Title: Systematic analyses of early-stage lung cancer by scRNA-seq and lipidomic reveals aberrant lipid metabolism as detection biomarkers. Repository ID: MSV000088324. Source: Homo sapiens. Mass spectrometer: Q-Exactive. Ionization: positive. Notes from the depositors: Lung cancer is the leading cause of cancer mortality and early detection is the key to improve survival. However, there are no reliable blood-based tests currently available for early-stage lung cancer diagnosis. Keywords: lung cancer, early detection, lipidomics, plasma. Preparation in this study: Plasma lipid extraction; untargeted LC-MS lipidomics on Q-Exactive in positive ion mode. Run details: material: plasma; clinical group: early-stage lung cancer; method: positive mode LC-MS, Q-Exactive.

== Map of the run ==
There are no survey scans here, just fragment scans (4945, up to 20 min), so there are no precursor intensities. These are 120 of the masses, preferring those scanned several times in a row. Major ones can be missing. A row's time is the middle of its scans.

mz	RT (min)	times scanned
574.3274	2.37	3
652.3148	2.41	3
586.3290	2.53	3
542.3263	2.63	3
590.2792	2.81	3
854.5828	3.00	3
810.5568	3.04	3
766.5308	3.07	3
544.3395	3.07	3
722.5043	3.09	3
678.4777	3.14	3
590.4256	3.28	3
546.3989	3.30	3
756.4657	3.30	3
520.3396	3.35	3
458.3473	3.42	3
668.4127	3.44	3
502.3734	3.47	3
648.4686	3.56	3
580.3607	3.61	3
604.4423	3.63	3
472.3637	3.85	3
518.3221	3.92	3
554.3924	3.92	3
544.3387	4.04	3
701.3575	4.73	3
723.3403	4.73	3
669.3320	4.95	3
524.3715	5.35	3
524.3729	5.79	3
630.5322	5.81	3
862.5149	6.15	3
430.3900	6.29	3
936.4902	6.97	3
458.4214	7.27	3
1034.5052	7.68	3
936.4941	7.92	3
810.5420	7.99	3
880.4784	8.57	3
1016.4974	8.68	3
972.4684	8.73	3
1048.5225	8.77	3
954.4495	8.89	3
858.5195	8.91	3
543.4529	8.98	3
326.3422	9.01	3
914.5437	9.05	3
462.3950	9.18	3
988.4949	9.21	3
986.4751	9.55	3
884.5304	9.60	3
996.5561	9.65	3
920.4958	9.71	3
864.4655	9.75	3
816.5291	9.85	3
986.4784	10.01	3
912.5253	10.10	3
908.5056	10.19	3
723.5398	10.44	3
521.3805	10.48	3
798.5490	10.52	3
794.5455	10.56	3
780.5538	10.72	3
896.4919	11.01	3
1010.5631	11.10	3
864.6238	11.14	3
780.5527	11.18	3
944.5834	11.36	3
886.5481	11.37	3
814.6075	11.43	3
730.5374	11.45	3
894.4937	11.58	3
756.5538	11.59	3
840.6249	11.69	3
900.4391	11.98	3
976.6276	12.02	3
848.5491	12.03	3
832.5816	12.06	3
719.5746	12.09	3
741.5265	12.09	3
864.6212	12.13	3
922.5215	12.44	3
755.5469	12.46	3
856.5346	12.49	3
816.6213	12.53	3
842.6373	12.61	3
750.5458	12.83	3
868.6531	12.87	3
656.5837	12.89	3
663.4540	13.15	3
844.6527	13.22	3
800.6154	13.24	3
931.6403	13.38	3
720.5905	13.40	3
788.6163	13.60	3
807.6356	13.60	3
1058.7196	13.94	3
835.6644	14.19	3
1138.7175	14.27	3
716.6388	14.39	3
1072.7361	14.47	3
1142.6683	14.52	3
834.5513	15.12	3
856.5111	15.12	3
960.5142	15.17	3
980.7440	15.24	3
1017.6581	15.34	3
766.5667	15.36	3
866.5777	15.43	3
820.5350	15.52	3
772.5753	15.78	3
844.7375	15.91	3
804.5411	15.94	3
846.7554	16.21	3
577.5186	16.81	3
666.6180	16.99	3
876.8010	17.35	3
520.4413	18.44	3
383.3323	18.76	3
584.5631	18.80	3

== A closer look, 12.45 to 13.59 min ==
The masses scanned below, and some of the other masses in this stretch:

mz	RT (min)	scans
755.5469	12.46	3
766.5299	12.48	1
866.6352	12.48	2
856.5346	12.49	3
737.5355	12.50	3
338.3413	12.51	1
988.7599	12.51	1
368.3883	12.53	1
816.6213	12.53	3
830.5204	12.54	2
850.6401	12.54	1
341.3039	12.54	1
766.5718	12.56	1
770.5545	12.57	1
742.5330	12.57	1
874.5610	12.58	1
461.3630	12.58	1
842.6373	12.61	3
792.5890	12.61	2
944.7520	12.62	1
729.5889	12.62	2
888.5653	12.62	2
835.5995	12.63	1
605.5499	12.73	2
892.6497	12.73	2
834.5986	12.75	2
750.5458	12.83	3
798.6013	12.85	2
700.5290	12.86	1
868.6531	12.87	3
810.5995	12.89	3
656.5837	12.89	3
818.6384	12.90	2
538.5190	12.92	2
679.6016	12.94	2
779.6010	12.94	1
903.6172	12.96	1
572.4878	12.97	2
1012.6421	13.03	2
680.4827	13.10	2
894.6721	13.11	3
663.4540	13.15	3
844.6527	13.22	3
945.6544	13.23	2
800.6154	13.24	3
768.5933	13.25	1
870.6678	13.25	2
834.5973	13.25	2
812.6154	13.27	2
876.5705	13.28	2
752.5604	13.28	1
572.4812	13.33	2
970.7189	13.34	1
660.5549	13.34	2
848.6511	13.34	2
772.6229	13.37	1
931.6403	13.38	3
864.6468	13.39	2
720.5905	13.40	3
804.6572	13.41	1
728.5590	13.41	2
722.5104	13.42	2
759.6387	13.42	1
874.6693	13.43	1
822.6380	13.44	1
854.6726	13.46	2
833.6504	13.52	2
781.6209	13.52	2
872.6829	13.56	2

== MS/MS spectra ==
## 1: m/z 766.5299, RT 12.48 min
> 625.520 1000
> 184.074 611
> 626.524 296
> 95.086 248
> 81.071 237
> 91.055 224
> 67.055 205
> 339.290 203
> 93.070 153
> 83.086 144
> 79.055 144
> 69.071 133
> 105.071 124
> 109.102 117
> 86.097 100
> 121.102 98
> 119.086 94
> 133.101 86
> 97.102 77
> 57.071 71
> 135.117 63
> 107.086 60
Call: Ion formula C43H77NO8P+; adduct and structure open. Likely class: Glycerophospholipids.
Assigned peaks: 57.071 C4H9+ | 67.055 C5H7+ | 69.071 C5H9+ | 79.055 C6H7+ | 81.071 C6H9+ | 83.086 C6H11+ | 86.097 C5H12N+ | 91.055 C7H7+ | 93.070 C7H9+ | 95.086 C7H11+ | 97.102 C7H13+ | 105.071 C8H9+ | 107.086 C8H11+ | 109.102 C8H13+ | 119.086 C9H11+ | 121.102 C9H13+ | 133.101 C10H13+ | 135.117 C10H15+ | 184.074 C5H15NO4P+ | 339.290 C21H39O3+

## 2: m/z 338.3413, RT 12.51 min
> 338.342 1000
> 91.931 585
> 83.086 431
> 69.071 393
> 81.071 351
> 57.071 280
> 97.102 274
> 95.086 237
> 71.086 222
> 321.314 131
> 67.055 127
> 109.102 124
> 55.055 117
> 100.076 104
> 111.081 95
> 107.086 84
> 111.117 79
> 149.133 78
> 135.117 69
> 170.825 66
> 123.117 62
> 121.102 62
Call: Ion formula C22H44NO+; adduct and structure open.
Assigned peaks: 55.055 C4H7+ | 57.071 C4H9+ | 67.055 C5H7+ | 69.071 C5H9+ | 71.086 C5H11+ | 81.071 C6H9+ | 83.086 C6H11+ | 95.086 C7H11+ | 97.102 C7H13+ | 100.076 C5H10NO+ | 107.086 C8H11+ | 109.102 C8H13+ | 111.081 C7H11O+ | 111.117 C8H15+ | 121.102 C9H13+ | 123.117 C9H15+ | 135.117 C10H15+ | 149.133 C11H17+ | 321.314 C22H41O+ (loss of NH3) | 338.342 precursor

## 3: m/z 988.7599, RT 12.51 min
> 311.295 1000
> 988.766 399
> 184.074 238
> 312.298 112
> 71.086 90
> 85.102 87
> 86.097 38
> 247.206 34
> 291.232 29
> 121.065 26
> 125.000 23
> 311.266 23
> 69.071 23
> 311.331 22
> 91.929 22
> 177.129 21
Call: Low-mass fragments fit 85.102 C6H13+, 71.086 C5H11+. Formula: undetermined. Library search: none.

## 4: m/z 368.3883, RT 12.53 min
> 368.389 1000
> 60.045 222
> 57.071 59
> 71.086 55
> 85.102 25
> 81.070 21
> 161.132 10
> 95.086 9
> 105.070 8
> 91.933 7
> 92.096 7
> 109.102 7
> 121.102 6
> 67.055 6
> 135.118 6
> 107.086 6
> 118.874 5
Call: [M+H]+ of C24H49NO; a weak lead is N-docosylacetamide, CCCCCCCCCCCCCCCCCCCCCCNC(C)=O or something close to it. Likely class: Carboxylic acids and derivatives.
Assigned peaks: 57.071 C4H9+ | 60.045 C2H6NO+ | 71.086 C5H11+ | 81.070 C6H9+ | 85.102 C6H13+ | 95.086 C7H11+ | 368.389 precursor

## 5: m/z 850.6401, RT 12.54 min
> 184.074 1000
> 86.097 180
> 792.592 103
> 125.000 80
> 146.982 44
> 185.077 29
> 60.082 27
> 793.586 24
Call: Best ion formula, uncertain: C49H89NO8P+.
Assigned peaks: 86.097 C5H12N+ | 125.000 C2H6O4P+ | 184.074 C5H15NO4P+ | 792.592 C46H83NO7P+ (loss of C3H6O)

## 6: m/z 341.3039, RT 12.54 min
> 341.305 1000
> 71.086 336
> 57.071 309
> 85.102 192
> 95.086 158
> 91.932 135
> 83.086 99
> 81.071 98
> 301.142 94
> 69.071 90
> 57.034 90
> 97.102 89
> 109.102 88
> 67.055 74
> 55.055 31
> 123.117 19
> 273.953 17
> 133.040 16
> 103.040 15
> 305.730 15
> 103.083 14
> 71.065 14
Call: Best ion formula, uncertain: C21H41O3+.
Assigned peaks: 55.055 C4H7+ | 57.034 C3H5O+ | 57.071 C4H9+ | 67.055 C5H7+ | 69.071 C5H9+ | 71.086 C5H11+ | 81.071 C6H9+ | 83.086 C6H11+ | 85.102 C6H13+ | 95.086 C7H11+ | 97.102 C7H13+ | 103.040 C4H7O3+ | 109.102 C8H13+ | 123.117 C9H15+ | 341.305 precursor

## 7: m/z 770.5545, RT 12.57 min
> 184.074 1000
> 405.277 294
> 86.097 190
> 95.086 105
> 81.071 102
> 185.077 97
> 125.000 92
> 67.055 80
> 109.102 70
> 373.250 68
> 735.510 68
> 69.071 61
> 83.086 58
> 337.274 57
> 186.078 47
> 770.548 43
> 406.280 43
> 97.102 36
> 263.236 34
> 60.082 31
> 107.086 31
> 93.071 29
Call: Tentatively the lipid PC 34:5 (C42H74NO8P, [M+NH4]+). The selected precursor is its M+1 isotope peak.

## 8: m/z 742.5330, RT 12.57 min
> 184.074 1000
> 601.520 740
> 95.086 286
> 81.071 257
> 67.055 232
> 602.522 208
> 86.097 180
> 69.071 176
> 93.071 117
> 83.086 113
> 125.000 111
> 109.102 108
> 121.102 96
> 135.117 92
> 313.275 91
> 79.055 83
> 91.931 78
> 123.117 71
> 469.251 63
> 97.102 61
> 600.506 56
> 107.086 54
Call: Best ion formula, uncertain: C41H77NO8P+. Likely class: Glycerophospholipids.
Assigned peaks: 67.055 C5H7+ | 69.071 C5H9+ | 79.055 C6H7+ | 81.071 C6H9+ | 83.086 C6H11+ | 86.097 C5H12N+ | 93.071 C7H9+ | 95.086 C7H11+ | 97.102 C7H13+ | 107.086 C8H11+ | 109.102 C8H13+ | 121.102 C9H13+ | 123.117 C9H15+ | 125.000 C2H6O4P+ | 135.117 C10H15+ | 184.074 C5H15NO4P+ | 313.275 C19H37O3+ | 601.520 C39H69O4+ (loss of C2H8NO4P)

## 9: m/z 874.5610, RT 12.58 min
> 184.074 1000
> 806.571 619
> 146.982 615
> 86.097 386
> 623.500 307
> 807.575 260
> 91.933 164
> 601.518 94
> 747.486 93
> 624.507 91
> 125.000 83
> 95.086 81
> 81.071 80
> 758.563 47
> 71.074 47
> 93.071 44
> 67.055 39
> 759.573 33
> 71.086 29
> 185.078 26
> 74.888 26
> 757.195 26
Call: Low-mass fragments fit 95.086 C7H11+, 86.097 C5H12N+, 81.071 C6H9+. Formula: undetermined. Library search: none.

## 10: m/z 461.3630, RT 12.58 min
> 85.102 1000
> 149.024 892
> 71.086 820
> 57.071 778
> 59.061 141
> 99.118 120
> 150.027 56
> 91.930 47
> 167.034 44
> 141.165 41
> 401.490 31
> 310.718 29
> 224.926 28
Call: [M+H]+ of C29H48O4; a weak lead is CC(C)CCCCCCCCOC(=O)c1ccccc1C(=O)OCCCCCCCC(C)C or something close to it. Likely class: Benzene and substituted derivatives.
Assigned peaks: 57.071 C4H9+ | 71.086 C5H11+ | 85.102 C6H13+ | 99.118 C7H15+ | 141.165 C10H21+ | 149.024 C8H5O3+ | 167.034 C8H7O4+
Structure candidates for C29H48O4 [M+H]+, most likely first: CC(C)CCCCCCCCOC(=O)c1ccccc1C(=O)OCCCCCCCC(C)C, p=11% | 1-O-decyl 2-O-undecyl benzene-1,2-dicarboxylate, CCCCCCCCCCCOC(=O)c1ccccc1C(=O)OCCCCCCCCCC, p=8% | CC(C)CCCCCCCCCCOC(=O)c1ccccc1C(=O)OCCCCCC(C)C, p=5% | 1-O-decyl 2-O-(9-methyldecyl) benzene-1,2-dicarboxylate, CCCCCCCCCCOC(=O)c1ccccc1C(=O)OCCCCCCCCC(C)C, p=4% | 2-O-(8-methylnonyl) 1-O-undecyl benzene-1,2-dicarboxylate, CCCCCCCCCCCOC(=O)c1ccccc1C(=O)OCCCCCCCC(C)C, p=3% | other, p=69%

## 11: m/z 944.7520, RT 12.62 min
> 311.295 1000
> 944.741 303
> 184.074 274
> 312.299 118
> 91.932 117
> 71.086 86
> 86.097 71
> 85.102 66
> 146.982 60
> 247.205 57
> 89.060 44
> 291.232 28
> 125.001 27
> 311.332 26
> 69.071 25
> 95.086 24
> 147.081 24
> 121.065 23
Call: Low-mass fragments fit 86.097 C5H12N+, 85.102 C6H13+, 71.086 C5H11+. Formula: undetermined. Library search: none.

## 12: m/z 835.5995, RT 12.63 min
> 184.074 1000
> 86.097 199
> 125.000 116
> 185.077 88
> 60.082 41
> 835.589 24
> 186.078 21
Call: Tentatively the lipid PC 40:6 (C48H84NO8P, [M+H]+). The selected precursor is its M+1 isotope peak.

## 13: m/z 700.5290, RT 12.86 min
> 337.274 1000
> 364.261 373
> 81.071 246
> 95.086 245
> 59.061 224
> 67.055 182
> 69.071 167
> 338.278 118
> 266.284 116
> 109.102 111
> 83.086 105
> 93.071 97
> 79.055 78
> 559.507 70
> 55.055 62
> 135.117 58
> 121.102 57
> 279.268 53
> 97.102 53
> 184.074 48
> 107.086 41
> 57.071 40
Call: Likely formula C39H74NO7P ([M+H]+, ion C39H75NO7P+). Likely class: Glycerophospholipids.
Assigned peaks: 55.055 C4H7+ | 57.071 C4H9+ | 67.055 C5H7+ | 69.071 C5H9+ | 79.055 C6H7+ | 81.071 C6H9+ | 83.086 C6H11+ | 93.071 C7H9+ | 95.086 C7H11+ | 97.102 C7H13+ | 107.086 C8H11+ | 109.102 C8H13+ | 121.102 C9H13+ | 135.117 C10H15+ | 184.074 C5H15NO4P+ | 266.284 C18H36N+ | 279.268 C19H35O+ | 337.274 C21H37O3+ | 364.261 C18H39NO4P+

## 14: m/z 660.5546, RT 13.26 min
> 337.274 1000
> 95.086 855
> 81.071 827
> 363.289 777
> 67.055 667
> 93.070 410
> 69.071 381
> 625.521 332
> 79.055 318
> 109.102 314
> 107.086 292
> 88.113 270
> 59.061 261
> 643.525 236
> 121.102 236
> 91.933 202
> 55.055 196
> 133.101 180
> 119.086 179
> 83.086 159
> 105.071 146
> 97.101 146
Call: Ion formula C41H74NO5+; adduct and structure open. Likely class: Glycerolipids.
Assigned peaks: 55.055 C4H7+ | 67.055 C5H7+ | 69.071 C5H9+ | 79.055 C6H7+ | 81.071 C6H9+ | 83.086 C6H11+ | 93.070 C7H9+ | 95.086 C7H11+ | 97.101 C7H13+ | 105.071 C8H9+ | 107.086 C8H11+ | 109.102 C8H13+ | 119.086 C9H11+ | 121.102 C9H13+ | 133.101 C10H13+ | 337.274 C21H37O3+ | 363.289 C23H39O3+ | 625.521 C41H69O4+ (loss of H2O + NH3)

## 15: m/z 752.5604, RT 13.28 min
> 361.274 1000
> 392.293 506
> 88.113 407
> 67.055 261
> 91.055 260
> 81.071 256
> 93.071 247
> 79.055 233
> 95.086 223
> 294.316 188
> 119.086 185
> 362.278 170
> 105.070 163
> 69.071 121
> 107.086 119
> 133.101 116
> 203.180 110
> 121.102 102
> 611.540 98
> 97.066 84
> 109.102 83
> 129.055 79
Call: C43H78NO7P, [M+H]+: PE O-38:5 or an isomer (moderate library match). Compound class: ether phosphatidylethanolamine.
Assigned peaks: 91.055 C7H7+ | 93.071 C7H9+ | 95.086 C7H11+ | 97.066 C6H9O+ | 105.070 C8H9+ | 107.086 C8H11+ | 109.102 C8H13+ | 119.086 C9H11+ | 121.102 C9H13+ | 129.055 C6H9O3+ | 133.101 C10H13+ | 203.180 C15H23+ | 294.316 C20H40N+ | 361.274 C23H37O3+ | 392.293 C20H43NO4P+

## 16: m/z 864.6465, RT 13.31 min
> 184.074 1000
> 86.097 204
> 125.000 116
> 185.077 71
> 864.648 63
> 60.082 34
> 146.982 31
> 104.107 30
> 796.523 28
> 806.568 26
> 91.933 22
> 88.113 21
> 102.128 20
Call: Likely formula C50H90NO8P ([M+H]+, ion C50H91NO8P+). Likely class: Glycerophospholipids.
Assigned peaks: 86.097 C5H12N+ | 125.000 C2H6O4P+ | 184.074 C5H15NO4P+ | 864.648 precursor

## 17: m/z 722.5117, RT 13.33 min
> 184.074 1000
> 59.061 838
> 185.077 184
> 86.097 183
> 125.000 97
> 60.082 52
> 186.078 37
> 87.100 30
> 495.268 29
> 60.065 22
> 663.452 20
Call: Precursor ion composition C41H73NO7P+; no structure assigned.
Assigned peaks: 60.082 C3H10N+ | 86.097 C5H12N+ | 125.000 C2H6O4P+ | 184.074 C5H15NO4P+

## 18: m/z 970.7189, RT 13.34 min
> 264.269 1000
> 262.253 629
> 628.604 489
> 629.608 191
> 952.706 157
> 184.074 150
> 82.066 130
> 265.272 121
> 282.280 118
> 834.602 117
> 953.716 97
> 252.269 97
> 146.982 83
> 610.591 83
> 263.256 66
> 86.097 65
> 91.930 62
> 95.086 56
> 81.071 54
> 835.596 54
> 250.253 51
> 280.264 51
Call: Likely formula C54H99NO13 ([M+H]+, ion C54H100NO13+). Likely class: Sphingolipids.
Assigned peaks: 81.071 C6H9+ | 82.066 C5H8N+ | 86.097 C5H12N+ | 95.086 C7H11+ | 250.253 C17H32N+ | 252.269 C17H34N+ | 262.253 C18H32N+ | 264.269 C18H34N+ | 280.264 C18H34NO+ | 282.280 C18H36NO+ | 628.604 C42H78NO2+ | 834.602 C44H84NO13+ (loss of C10H16) | 952.706 C54H98NO12+ (loss of H2O)

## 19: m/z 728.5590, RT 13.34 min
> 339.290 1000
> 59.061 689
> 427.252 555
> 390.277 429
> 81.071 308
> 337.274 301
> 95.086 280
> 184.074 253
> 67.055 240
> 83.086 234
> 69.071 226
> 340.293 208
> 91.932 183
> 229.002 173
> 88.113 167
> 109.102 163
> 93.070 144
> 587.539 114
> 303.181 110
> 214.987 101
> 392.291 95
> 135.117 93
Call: Ion formula C41H79NO7P+; adduct and structure open. Likely class: Glycerophospholipids.
Assigned peaks: 67.055 C5H7+ | 69.071 C5H9+ | 81.071 C6H9+ | 83.086 C6H11+ | 88.113 C5H14N+ | 93.070 C7H9+ | 95.086 C7H11+ | 109.102 C8H13+ | 135.117 C10H15+ | 184.074 C5H15NO4P+ | 337.274 C21H37O3+ | 339.290 C21H39O3+ | 390.277 C20H41NO4P+ | 392.291 C20H43NO4P+ | 587.539 C39H71O3+ (loss of C2H8NO4P)

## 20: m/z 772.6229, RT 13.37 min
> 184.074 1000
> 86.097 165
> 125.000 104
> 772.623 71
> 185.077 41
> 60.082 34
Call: [M+H]+ of PC O-36:2, C44H86NO7P (rule-based lipid annotation).
Assigned peaks: 86.097 C5H12N+ | 125.000 C2H6O4P+ | 184.074 C5H15NO4P+ | 772.623 precursor

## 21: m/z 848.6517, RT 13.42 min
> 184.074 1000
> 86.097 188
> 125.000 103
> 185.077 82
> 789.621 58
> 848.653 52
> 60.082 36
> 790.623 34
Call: ether phosphatidylcholine; PC O-42:6; C50H90NO7P; [M+H]+.
Assigned peaks: 86.097 C5H12N+ | 125.000 C2H6O4P+ | 184.074 C5H15NO4P+ | 789.621 C48H86O6P+ (loss of C2H5NO) | 848.653 precursor

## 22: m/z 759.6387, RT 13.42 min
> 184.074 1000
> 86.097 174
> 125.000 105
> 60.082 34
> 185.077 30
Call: [M+H]+ of SM 38:1;O2, C43H87N2O6P (rule-based lipid annotation).
Assigned peaks: 86.097 C5H12N+ | 125.000 C2H6O4P+ | 184.074 C5H15NO4P+

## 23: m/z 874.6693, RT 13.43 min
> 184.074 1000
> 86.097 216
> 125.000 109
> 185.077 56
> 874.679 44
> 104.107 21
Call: [M+H]+ of PC O-44:7, C52H92NO7P (rule-based lipid annotation).
Assigned peaks: 86.097 C5H12N+ | 125.000 C2H6O4P+ | 184.074 C5H15NO4P+ | 874.679 precursor

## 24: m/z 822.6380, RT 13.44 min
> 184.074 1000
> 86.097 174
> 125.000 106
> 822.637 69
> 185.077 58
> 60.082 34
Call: ether phosphatidylcholine; PC O-40:5; C48H88NO7P; [M+H]+.
Assigned peaks: 86.097 C5H12N+ | 125.000 C2H6O4P+ | 184.074 C5H15NO4P+ | 822.637 precursor

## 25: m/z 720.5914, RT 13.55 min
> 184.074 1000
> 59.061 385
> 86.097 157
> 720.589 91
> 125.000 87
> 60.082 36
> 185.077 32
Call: ether phosphatidylcholine; PC O-32:0; C40H82NO7P; [M+H]+. Only the total of carbons and double bonds is known.
Assigned peaks: 86.097 C5H12N+ | 125.000 C2H6O4P+ | 184.074 C5H15NO4P+ | 720.589 precursor

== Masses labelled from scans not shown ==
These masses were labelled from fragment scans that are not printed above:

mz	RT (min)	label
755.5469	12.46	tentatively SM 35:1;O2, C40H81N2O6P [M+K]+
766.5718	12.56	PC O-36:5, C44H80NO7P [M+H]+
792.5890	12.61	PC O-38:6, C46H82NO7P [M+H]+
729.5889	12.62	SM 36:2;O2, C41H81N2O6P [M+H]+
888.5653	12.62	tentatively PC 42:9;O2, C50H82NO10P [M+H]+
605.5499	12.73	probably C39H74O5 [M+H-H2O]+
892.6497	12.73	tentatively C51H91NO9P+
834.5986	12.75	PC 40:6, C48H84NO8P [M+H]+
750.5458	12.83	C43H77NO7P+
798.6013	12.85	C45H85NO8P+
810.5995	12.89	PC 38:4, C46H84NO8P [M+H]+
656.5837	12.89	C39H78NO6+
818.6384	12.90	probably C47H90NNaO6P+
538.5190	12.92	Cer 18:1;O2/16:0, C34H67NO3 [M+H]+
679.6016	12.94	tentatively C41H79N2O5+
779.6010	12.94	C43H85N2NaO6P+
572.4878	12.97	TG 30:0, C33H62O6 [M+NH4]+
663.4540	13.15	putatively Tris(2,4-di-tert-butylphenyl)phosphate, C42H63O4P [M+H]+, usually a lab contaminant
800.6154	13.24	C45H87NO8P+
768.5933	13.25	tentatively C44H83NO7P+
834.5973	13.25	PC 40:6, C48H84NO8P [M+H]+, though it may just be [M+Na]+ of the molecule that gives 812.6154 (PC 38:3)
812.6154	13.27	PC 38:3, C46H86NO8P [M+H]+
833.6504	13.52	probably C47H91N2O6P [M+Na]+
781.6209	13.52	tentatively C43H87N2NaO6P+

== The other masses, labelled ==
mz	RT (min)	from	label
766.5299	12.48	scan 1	C43H77NO8P+
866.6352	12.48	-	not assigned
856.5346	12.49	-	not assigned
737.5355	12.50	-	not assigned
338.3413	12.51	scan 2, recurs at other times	C22H44NO+ (perhaps background, or a peak's tail)
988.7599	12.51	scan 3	not assigned
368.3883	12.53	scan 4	tentatively N-docosylacetamide or an isomer, C24H49NO [M+H]+
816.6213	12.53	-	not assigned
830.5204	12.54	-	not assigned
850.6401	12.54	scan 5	tentatively C49H89NO8P+
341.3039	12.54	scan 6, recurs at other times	tentatively C21H41O3+ (perhaps background, or a peak's tail)
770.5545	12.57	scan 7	perhaps an isotope peak of C42H78N2O8P+
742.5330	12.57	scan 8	tentatively C41H77NO8P+
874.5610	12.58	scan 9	not assigned
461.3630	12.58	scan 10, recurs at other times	tentatively CC(C)CCCCCCCCOC(=O)c1ccccc1C(=O)OCCCCCCCC(C)C or an isomer, C29H48O4 [M+H]+, usually a lab contaminant (perhaps background, or a peak's tail)
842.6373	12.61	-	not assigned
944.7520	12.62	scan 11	not assigned
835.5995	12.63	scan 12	perhaps an isotope peak of C48H85NO8P+
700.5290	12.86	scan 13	probably C39H74NO7P [M+H]+
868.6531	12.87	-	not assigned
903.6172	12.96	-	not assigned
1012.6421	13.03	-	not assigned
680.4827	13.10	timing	probably [M+NH4]+ of the molecule that gives 663.4540 (putatively Tris(2,4-di-tert-butylphenyl)phosphate), usually a lab contaminant
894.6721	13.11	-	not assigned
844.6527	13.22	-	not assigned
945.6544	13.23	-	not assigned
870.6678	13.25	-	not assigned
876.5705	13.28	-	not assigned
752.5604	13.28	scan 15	tentatively PE O-38:5 or an isomer, C43H78NO7P [M+H]+
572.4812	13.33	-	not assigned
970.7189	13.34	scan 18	probably C54H99NO13 [M+H]+
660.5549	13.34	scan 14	C41H74NO5+
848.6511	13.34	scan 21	PC O-42:6, C50H90NO7P [M+H]+
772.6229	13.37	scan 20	PC O-36:2, C44H86NO7P [M+H]+
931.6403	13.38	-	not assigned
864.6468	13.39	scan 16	probably C50H90NO8P [M+H]+
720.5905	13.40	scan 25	PC O-32:0, C40H82NO7P [M+H]+
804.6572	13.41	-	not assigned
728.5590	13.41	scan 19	C41H79NO7P+
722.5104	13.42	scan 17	C41H73NO7P+
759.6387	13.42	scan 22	SM 38:1;O2, C43H87N2O6P [M+H]+
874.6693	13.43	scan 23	PC O-44:7, C52H92NO7P [M+H]+
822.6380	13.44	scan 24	PC O-40:5, C48H88NO7P [M+H]+
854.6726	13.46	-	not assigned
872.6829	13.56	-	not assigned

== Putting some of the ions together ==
- At 13.15 min, 2 masses probably come from one molecule, putatively Tris(2,4-di-tert-butylphenyl)phosphate (C42H63O4P), usually a lab contaminant: 663.4540 [M+H]+ and 680.4827 [M+NH4]+.